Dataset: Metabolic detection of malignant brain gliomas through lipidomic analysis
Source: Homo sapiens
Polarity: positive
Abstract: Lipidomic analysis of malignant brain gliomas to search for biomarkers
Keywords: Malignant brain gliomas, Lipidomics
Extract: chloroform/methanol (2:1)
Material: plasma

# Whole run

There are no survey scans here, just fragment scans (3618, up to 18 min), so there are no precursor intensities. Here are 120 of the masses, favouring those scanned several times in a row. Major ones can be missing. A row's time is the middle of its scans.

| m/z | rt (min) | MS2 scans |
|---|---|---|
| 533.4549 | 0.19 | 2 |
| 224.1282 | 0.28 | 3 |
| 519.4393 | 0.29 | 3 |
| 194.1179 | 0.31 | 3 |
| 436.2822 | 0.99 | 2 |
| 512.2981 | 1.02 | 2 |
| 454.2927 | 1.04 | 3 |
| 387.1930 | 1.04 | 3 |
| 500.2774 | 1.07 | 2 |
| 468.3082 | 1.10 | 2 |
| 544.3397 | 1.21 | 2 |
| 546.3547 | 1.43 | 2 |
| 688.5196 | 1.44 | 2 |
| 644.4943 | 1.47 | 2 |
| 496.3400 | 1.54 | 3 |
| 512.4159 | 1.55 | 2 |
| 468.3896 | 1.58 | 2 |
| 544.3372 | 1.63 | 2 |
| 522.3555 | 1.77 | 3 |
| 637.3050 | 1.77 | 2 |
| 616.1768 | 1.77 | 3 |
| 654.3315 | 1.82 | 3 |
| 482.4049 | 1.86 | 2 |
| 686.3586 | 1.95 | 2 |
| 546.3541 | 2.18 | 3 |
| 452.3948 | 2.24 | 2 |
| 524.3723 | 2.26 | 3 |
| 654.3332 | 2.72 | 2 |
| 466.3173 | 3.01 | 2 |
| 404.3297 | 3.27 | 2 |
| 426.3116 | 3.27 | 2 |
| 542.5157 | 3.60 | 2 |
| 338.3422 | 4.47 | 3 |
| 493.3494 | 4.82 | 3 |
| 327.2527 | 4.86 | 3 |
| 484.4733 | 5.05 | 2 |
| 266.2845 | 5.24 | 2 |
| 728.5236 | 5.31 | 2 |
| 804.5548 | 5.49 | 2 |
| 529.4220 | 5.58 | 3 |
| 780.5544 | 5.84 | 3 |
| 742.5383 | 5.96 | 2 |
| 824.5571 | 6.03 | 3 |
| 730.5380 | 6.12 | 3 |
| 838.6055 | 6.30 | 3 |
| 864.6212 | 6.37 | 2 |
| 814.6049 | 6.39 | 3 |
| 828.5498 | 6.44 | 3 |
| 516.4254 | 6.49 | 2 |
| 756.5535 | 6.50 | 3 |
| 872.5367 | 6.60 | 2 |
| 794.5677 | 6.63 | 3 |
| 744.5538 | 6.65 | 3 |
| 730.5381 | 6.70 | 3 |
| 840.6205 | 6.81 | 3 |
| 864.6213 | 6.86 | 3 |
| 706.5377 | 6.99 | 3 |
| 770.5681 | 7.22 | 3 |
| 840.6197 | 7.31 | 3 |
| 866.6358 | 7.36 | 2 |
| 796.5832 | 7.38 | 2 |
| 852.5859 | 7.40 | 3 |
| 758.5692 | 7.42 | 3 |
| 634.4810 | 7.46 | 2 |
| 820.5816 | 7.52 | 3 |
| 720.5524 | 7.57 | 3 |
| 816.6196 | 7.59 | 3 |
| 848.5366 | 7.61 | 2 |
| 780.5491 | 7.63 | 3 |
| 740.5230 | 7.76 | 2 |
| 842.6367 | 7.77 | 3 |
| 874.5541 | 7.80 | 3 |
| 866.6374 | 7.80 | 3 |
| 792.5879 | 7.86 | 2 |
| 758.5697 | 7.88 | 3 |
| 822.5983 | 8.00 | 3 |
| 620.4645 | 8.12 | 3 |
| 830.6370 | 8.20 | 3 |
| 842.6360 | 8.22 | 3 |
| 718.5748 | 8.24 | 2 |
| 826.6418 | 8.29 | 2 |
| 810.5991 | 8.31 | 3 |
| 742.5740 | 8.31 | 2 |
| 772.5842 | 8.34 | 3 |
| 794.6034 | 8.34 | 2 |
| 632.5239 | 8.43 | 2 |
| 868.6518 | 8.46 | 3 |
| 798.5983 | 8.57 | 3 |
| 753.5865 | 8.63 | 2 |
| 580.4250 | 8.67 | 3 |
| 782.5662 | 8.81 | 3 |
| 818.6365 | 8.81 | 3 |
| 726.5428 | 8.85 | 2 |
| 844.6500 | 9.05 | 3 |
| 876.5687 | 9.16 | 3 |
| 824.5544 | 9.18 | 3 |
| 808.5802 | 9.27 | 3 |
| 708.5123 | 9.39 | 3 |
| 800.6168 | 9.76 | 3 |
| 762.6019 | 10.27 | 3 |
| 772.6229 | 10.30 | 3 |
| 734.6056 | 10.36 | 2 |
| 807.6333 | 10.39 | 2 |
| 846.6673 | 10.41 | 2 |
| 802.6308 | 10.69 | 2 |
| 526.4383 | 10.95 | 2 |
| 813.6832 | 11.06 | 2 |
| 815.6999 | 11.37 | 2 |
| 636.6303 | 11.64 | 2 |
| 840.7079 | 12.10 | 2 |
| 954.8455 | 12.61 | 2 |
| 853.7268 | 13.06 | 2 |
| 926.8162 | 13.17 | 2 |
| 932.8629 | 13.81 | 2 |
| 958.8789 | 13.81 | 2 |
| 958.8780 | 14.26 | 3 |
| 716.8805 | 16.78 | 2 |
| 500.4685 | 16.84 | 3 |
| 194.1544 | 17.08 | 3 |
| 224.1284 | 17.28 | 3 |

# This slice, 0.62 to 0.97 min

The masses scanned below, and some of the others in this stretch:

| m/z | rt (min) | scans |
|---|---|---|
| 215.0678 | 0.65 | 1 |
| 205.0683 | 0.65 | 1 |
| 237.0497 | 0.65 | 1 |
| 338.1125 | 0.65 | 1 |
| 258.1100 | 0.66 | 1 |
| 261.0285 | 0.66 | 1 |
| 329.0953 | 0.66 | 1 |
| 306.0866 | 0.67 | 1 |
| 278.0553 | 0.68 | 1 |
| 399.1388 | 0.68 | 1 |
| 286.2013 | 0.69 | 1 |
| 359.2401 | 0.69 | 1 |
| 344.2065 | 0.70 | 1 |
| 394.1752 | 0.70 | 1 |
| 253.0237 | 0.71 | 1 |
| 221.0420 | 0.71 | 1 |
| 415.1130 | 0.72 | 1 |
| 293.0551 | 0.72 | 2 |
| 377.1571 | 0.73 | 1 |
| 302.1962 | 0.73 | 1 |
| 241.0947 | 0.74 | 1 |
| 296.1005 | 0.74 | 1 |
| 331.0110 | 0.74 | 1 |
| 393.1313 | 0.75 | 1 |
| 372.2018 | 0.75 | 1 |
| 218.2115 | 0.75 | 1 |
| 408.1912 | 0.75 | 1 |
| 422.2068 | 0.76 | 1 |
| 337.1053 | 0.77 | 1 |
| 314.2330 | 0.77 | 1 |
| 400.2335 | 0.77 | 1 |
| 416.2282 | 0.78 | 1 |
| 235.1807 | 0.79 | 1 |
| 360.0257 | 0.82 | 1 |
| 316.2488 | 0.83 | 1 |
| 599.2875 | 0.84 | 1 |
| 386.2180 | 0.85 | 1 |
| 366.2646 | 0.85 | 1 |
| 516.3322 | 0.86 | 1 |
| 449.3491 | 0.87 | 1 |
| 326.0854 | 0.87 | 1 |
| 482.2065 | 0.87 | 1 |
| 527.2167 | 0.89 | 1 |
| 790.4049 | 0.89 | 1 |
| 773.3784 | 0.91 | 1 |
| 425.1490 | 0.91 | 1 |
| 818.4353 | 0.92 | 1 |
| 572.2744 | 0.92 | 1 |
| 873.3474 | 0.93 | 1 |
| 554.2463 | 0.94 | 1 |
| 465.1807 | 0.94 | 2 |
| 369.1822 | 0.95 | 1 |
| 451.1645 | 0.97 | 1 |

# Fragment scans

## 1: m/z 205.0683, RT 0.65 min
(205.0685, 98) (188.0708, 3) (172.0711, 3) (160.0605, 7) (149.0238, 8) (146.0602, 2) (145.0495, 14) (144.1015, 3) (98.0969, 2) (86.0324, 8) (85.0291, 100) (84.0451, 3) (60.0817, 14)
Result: [M+Na]+ of C6H14O6: Mannitol, OCC(O)C(O)C(O)C(O)CO, or an isomer much like it. Estimated probability 0.93. Likely class: Organooxygen compounds.
Fragment ions: 85.0291: C4H5O2+; 145.0495: C6H9O4+; 205.0685: C6H14NaO6+ (precursor)

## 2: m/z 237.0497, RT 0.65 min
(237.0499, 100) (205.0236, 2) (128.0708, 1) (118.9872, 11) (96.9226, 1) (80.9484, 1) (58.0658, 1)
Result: Ion C6H15NaO6P+, likely [M+Na]+ of C6H15O6P; structure open. Estimated probability 0.75.
Fragment ions: 118.9872: CH5NaO3P+; 205.0236: C5H11NaO5P+; 237.0499: C6H15NaO6P+ (precursor)

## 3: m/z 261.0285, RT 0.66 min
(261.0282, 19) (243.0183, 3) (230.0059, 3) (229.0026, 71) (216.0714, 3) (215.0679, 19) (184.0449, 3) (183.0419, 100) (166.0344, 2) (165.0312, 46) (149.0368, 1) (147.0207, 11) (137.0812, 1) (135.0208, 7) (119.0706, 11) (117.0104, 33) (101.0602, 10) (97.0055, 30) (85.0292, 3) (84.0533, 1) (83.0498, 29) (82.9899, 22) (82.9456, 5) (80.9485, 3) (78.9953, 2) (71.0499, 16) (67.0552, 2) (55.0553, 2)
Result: Likely calcium adduct ion: CaC8H13O7+. Estimated probability 0.67.

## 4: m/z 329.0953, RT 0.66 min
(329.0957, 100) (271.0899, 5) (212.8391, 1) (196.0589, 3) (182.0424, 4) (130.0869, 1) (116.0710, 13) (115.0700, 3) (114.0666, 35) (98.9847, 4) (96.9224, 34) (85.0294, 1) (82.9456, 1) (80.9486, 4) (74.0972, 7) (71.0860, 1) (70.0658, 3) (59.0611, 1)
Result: Best ion formula, uncertain: C11H18N2NaO8+. This ion alone may not settle the call.

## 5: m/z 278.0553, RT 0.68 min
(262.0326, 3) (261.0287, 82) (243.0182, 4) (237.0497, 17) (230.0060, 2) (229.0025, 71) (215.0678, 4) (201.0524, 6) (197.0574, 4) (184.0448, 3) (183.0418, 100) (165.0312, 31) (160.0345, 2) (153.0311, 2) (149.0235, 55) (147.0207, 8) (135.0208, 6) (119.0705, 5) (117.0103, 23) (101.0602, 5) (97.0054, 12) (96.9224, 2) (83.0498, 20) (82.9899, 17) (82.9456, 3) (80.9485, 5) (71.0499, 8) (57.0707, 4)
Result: Best ion formula, uncertain: C6H18NO7P2+.

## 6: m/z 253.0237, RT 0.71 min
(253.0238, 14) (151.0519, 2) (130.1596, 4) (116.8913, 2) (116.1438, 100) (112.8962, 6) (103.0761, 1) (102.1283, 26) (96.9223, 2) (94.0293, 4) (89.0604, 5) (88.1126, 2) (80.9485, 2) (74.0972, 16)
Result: Elutes with scan 2, and the two masses fit one molecule, C6H15O6P, as [M+Na]+ there and [M+K]+ here. That would make the ion C6H15KO6P+.

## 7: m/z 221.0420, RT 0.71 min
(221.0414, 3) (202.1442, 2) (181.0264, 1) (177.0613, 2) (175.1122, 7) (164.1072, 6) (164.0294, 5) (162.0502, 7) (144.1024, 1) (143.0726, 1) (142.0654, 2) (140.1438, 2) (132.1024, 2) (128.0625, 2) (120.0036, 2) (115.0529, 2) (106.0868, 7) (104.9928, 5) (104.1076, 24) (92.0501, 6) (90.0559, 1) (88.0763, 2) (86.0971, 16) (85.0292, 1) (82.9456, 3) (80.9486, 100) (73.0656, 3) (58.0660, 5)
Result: Appears at about the same time as scan 1, and the two masses fit one molecule, C6H14O6, as [M+Na]+ there and [M+K]+ here. From this scan alone: No annotation.

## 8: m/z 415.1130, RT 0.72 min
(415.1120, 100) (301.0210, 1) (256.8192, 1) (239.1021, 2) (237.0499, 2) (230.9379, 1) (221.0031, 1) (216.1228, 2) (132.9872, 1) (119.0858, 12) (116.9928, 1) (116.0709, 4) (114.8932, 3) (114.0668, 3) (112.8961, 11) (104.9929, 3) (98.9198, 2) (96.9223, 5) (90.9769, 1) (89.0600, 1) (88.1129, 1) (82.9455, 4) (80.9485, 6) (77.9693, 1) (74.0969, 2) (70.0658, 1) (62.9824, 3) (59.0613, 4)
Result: Low-mass fragments fit 119.0858 C9H11+, 116.0709 C5H10NO2+, 114.0668 C4H8N3O+, 89.0600 C4H9O2+, 88.1129 C5H14N+, 74.0969 C4H12N+, 70.0658 C4H8N+, 59.0613 C2H7N2+.

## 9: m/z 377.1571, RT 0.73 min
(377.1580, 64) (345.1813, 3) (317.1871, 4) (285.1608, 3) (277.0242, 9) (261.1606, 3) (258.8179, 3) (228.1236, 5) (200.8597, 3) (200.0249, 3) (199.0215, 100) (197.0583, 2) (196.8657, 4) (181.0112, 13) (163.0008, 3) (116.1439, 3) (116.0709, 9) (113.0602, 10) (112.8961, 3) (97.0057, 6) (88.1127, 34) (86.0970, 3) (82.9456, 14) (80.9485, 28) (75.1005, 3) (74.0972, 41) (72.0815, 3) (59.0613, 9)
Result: The ion is C18H26NaO7+. This ion alone may not settle the call.

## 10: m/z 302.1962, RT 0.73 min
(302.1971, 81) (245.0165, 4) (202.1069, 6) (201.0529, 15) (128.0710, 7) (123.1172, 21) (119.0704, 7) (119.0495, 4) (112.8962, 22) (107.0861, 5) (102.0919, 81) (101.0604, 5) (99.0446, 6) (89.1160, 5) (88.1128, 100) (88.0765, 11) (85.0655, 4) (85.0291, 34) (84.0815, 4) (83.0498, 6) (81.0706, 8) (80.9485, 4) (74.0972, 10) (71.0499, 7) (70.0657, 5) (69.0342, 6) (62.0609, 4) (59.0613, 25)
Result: Best ion formula, uncertain: C15H28NO5+. Estimated probability 0.50.
Chance of each structure for C15H27NO5 [M+H]+: CC1(C)CC(OC(=O)CCC(=O)O)CC(C)(C)N1CCO: 0.10; other: 0.90
Fragment ions: 69.0342: C4H5O+; 70.0657: C4H8N+; 71.0499: C4H7O+; 74.0972: C4H12N+; 81.0706: C6H9+; 83.0498: C5H7O+; 85.0291: C4H5O2+; 85.0655: C5H9O+; 88.0765: C4H10NO+; 88.1128: C5H14N+; 99.0446: C5H7O2+; 101.0604: C5H9O2+; 102.0919: C5H12NO+; 107.0861: C8H11+; 119.0704: C5H11O3+; 123.1172: C9H15+; 128.0710: C6H10NO2+; 302.1971: C15H28NO5+ (precursor)

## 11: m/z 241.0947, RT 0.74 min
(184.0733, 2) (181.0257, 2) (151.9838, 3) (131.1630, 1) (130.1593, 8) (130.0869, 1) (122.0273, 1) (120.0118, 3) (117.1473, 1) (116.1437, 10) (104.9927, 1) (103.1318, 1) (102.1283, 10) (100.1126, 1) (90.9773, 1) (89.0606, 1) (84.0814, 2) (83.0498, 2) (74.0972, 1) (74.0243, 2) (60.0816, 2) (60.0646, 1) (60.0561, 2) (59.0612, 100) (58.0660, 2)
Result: Low-mass fragments fit 102.1283 C6H16N+, 59.0612 C2H7N2+. Ranked ion formulas (unconfirmed): C7H18N2O5P+ 0.38.

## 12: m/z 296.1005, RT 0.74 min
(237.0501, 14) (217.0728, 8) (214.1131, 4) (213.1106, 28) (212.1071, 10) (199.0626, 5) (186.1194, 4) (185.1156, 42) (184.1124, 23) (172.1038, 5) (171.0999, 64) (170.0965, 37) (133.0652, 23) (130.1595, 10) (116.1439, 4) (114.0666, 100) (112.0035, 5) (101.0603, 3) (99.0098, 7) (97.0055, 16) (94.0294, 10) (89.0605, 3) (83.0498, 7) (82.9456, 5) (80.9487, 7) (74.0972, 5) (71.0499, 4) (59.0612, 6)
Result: Low-mass fragments fit 170.0965 C12H12N+, 114.0666 C4H8N3O+, 94.0294 C5H4NO+, 83.0498 C5H7O+, 59.0612 C2H7N2+.

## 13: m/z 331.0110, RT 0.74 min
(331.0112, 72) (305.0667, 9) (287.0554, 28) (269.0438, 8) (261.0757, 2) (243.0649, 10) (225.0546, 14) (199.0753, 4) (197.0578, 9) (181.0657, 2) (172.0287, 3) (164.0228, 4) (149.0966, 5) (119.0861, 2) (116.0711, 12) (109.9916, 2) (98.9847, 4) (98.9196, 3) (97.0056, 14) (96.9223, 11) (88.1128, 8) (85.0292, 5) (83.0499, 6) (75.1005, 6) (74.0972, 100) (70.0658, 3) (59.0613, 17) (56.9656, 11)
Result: Best ion formula, uncertain: C7H18KO8P2+. This ion alone may not settle the call. Some main peaks are unassigned, so the spectrum may be mixed.

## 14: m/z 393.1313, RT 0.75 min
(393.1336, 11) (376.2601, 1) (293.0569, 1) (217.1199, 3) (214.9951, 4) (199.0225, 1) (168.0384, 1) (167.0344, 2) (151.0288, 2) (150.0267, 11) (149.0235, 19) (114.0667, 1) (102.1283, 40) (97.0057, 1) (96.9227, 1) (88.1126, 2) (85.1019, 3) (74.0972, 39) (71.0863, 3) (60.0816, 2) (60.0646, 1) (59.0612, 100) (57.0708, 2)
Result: Best ion formula, uncertain: C18H26KO7+. This ion alone may not settle the call. Some main peaks are unassigned, so the spectrum may be mixed.

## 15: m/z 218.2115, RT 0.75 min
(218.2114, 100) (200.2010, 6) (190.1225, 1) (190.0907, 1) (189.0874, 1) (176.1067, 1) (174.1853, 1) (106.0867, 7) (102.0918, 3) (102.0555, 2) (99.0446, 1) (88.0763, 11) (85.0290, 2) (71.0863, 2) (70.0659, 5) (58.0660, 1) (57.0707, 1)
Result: Tentatively 2-[2-hydroxyethyl(octyl)amino]ethanol, CCCCCCCCN(CCO)CCO (C12H27NO2, [M+H]+). Estimated probability 0.58. Likely class: Organonitrogen compounds.
Chance of each structure: 2-[2-hydroxyethyl(octyl)amino]ethanol, CCCCCCCCN(CCO)CCO as [M+H]+: 0.58; Dodecanoic acid, CCCCCCCCCCCC(=O)O as [M+NH4]+: 0.07; other: 0.35
Fragment ions: 57.0707: C4H9+; 58.0660: C3H8N+; 70.0659: C4H8N+; 71.0863: C5H11+; 88.0763: C4H10NO+; 102.0918: C5H12NO+; 106.0867: C4H12NO2+; 174.1853: C10H24NO+; 200.2010: C12H26NO+; 218.2114: C12H28NO2+ (precursor)

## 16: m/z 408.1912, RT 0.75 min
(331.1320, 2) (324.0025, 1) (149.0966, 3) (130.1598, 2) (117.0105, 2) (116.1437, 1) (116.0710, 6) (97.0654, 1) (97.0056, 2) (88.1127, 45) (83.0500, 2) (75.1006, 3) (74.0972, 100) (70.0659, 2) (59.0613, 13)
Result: Ranked ion formulas (unconfirmed): C23H26N3O4+ 0.72. The first would be C23H25N3O4 as [M+H]+. If C23H26N3O4+: peaks explained: 116.0710 C5H10NO2+, 88.1127 C5H14N+, 74.0972 C4H12N+, 59.0613 C2H7N2+.

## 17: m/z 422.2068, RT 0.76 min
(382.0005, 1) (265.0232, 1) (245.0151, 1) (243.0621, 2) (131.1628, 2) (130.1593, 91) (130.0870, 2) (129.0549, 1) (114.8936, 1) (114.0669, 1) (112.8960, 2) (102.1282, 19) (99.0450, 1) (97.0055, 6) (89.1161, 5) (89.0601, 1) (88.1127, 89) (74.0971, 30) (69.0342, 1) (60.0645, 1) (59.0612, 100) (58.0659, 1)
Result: Low-mass fragments fit 130.1593 C8H20N+, 102.1282 C6H16N+, 88.1127 C5H14N+, 74.0971 C4H12N+, 59.0612 C2H7N2+. Ranked ion formulas (unconfirmed): C24H28N3O4+ 0.48.

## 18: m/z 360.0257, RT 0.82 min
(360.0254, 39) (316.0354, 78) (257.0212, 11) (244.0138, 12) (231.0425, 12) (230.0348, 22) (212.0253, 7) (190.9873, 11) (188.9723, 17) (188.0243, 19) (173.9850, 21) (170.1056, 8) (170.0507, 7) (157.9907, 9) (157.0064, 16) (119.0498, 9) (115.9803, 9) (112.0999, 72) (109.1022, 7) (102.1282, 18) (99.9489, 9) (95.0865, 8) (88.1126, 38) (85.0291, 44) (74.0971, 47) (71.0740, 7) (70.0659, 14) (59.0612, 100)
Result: Low-mass fragments fit 109.1022 C8H13+, 102.1282 C6H16N+, 95.0865 C7H11+, 88.1126 C5H14N+, 85.0291 C4H5O2+, 74.0971 C4H12N+, 70.0659 C4H8N+, 59.0612 C2H7N2+.

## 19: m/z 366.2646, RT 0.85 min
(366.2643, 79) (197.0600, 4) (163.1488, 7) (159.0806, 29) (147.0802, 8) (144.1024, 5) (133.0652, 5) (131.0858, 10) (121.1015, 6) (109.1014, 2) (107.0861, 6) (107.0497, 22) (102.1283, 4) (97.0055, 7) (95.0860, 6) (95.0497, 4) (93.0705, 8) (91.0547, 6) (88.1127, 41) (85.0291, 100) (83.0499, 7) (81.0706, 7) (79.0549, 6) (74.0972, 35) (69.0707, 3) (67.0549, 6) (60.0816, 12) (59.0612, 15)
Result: Best ion formula, uncertain: C21H36NO4+. Estimated probability 0.87.
Fragment ions: 60.0816: C3H10N+; 67.0549: C5H7+; 74.0972: C4H12N+; 79.0549: C6H7+; 81.0706: C6H9+; 83.0499: C5H7O+; 85.0291: C4H5O2+; 88.1127: C5H14N+; 91.0547: C7H7+; 93.0705: C7H9+; 95.0860: C7H11+; 107.0497: C7H7O+; 107.0861: C8H11+; 121.1015: C9H13+; 131.0858: C10H11+; 133.0652: C9H9O+; 144.1024: C7H14NO2+; 147.0802: C10H11O+; 159.0806: C11H11O+; 163.1488: C12H19+; 366.2643: C21H36NO4+ (precursor)

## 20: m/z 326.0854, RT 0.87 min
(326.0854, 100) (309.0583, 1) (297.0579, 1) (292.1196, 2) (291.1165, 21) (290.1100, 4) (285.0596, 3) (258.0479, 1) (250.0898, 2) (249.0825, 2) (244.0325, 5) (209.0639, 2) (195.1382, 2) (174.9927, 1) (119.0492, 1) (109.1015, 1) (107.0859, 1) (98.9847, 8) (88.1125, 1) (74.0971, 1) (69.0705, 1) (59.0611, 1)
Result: The ion is C18H14ClFN3+. This scan alone may not settle the call.

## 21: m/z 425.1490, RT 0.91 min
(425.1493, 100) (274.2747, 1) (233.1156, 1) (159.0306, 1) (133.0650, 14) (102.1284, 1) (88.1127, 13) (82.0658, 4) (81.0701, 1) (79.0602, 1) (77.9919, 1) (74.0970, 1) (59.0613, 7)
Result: Low-mass fragments fit 102.1284 C6H16N+, 88.1127 C5H14N+, 82.0658 C5H8N+, 74.0970 C4H12N+, 59.0613 C2H7N2+. Ranked ion formulas (unconfirmed): C21H22ClN6O2+ 0.11.

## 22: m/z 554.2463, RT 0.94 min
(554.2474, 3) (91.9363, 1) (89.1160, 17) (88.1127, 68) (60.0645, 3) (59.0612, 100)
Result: Low-mass fragments fit 88.1127 C5H14N+, 59.0612 C2H7N2+.

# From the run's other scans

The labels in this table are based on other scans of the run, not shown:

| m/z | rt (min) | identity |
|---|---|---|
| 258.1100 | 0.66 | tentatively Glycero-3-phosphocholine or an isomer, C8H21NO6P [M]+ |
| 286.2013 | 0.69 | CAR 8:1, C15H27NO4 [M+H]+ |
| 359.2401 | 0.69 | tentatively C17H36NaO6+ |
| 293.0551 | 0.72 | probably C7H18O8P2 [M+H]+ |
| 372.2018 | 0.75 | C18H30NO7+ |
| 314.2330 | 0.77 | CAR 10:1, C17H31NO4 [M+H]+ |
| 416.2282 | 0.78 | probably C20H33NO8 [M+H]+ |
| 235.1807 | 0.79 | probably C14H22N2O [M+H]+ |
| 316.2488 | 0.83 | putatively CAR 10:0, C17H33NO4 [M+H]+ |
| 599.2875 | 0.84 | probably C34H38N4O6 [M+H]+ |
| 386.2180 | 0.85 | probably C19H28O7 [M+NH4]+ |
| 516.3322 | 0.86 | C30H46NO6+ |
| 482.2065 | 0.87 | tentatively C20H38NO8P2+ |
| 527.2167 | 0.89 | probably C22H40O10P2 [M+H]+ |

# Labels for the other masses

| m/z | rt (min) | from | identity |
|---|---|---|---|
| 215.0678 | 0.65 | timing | probably [M+H]+ of the molecule that gives 237.0497 (C6H15O6P) |
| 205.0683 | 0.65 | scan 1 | Mannitol or an isomer, C6H14O6 [M+Na]+ |
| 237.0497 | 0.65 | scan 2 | probably C6H15O6P [M+Na]+ |
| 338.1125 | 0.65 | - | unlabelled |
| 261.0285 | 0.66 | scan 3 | probably a calcium adduct ion |
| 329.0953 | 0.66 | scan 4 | tentatively C11H18N2NaO8+ |
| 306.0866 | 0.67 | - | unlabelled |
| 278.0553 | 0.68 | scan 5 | tentatively C6H18NO7P2+ |
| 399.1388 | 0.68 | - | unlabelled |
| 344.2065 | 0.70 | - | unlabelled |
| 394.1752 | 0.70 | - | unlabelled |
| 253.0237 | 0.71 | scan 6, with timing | probably [M+K]+ of the molecule that gives 237.0497 (C6H15O6P) |
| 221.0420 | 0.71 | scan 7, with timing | probably [M+K]+ of the molecule that gives 205.0683 (Mannitol or an isomer) |
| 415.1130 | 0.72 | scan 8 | unlabelled |
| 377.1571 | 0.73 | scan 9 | probably C18H26NaO7+ |
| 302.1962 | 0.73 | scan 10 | tentatively C15H28NO5+ |
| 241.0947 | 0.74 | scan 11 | unlabelled |
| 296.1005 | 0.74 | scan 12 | unlabelled |
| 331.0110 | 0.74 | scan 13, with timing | probably [M+K]+ of the molecule that gives 293.0551 (C7H18O8P2) |
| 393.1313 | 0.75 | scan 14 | tentatively C18H26KO7+ (the spectrum may be mixed) |
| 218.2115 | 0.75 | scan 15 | tentatively 2-[2-hydroxyethyl(octyl)amino]ethanol, C12H27NO2 [M+H]+, usually a lab contaminant |
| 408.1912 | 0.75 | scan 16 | unlabelled |
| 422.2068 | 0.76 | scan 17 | unlabelled |
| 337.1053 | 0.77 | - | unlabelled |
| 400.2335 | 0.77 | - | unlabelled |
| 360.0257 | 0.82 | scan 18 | unlabelled |
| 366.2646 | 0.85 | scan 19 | tentatively C21H36NO4+ |
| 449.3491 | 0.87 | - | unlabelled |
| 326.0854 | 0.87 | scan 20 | probably C18H14ClFN3+ |
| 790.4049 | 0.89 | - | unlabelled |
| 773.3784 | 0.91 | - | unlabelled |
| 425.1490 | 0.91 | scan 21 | unlabelled |
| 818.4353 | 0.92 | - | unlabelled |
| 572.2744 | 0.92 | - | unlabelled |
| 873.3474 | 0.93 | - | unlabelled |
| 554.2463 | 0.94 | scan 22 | unlabelled |
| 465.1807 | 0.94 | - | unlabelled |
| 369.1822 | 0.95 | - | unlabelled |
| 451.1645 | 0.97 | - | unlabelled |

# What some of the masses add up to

- At 0.65 min, 2 masses probably come from one molecule, Mannitol or an isomer (C6H14O6): 205.0683 [M+Na]+ and 221.0420 [M+K]+.
- At 0.65 min, 3 masses probably come from one molecule, C6H15O6P: 237.0497 [M+Na]+, 215.0678 [M+H]+ and 253.0237 [M+K]+.
- At 0.72 min, 2 masses probably come from one molecule, C7H18O8P2: 293.0551 [M+H]+ and 331.0110 [M+K]+.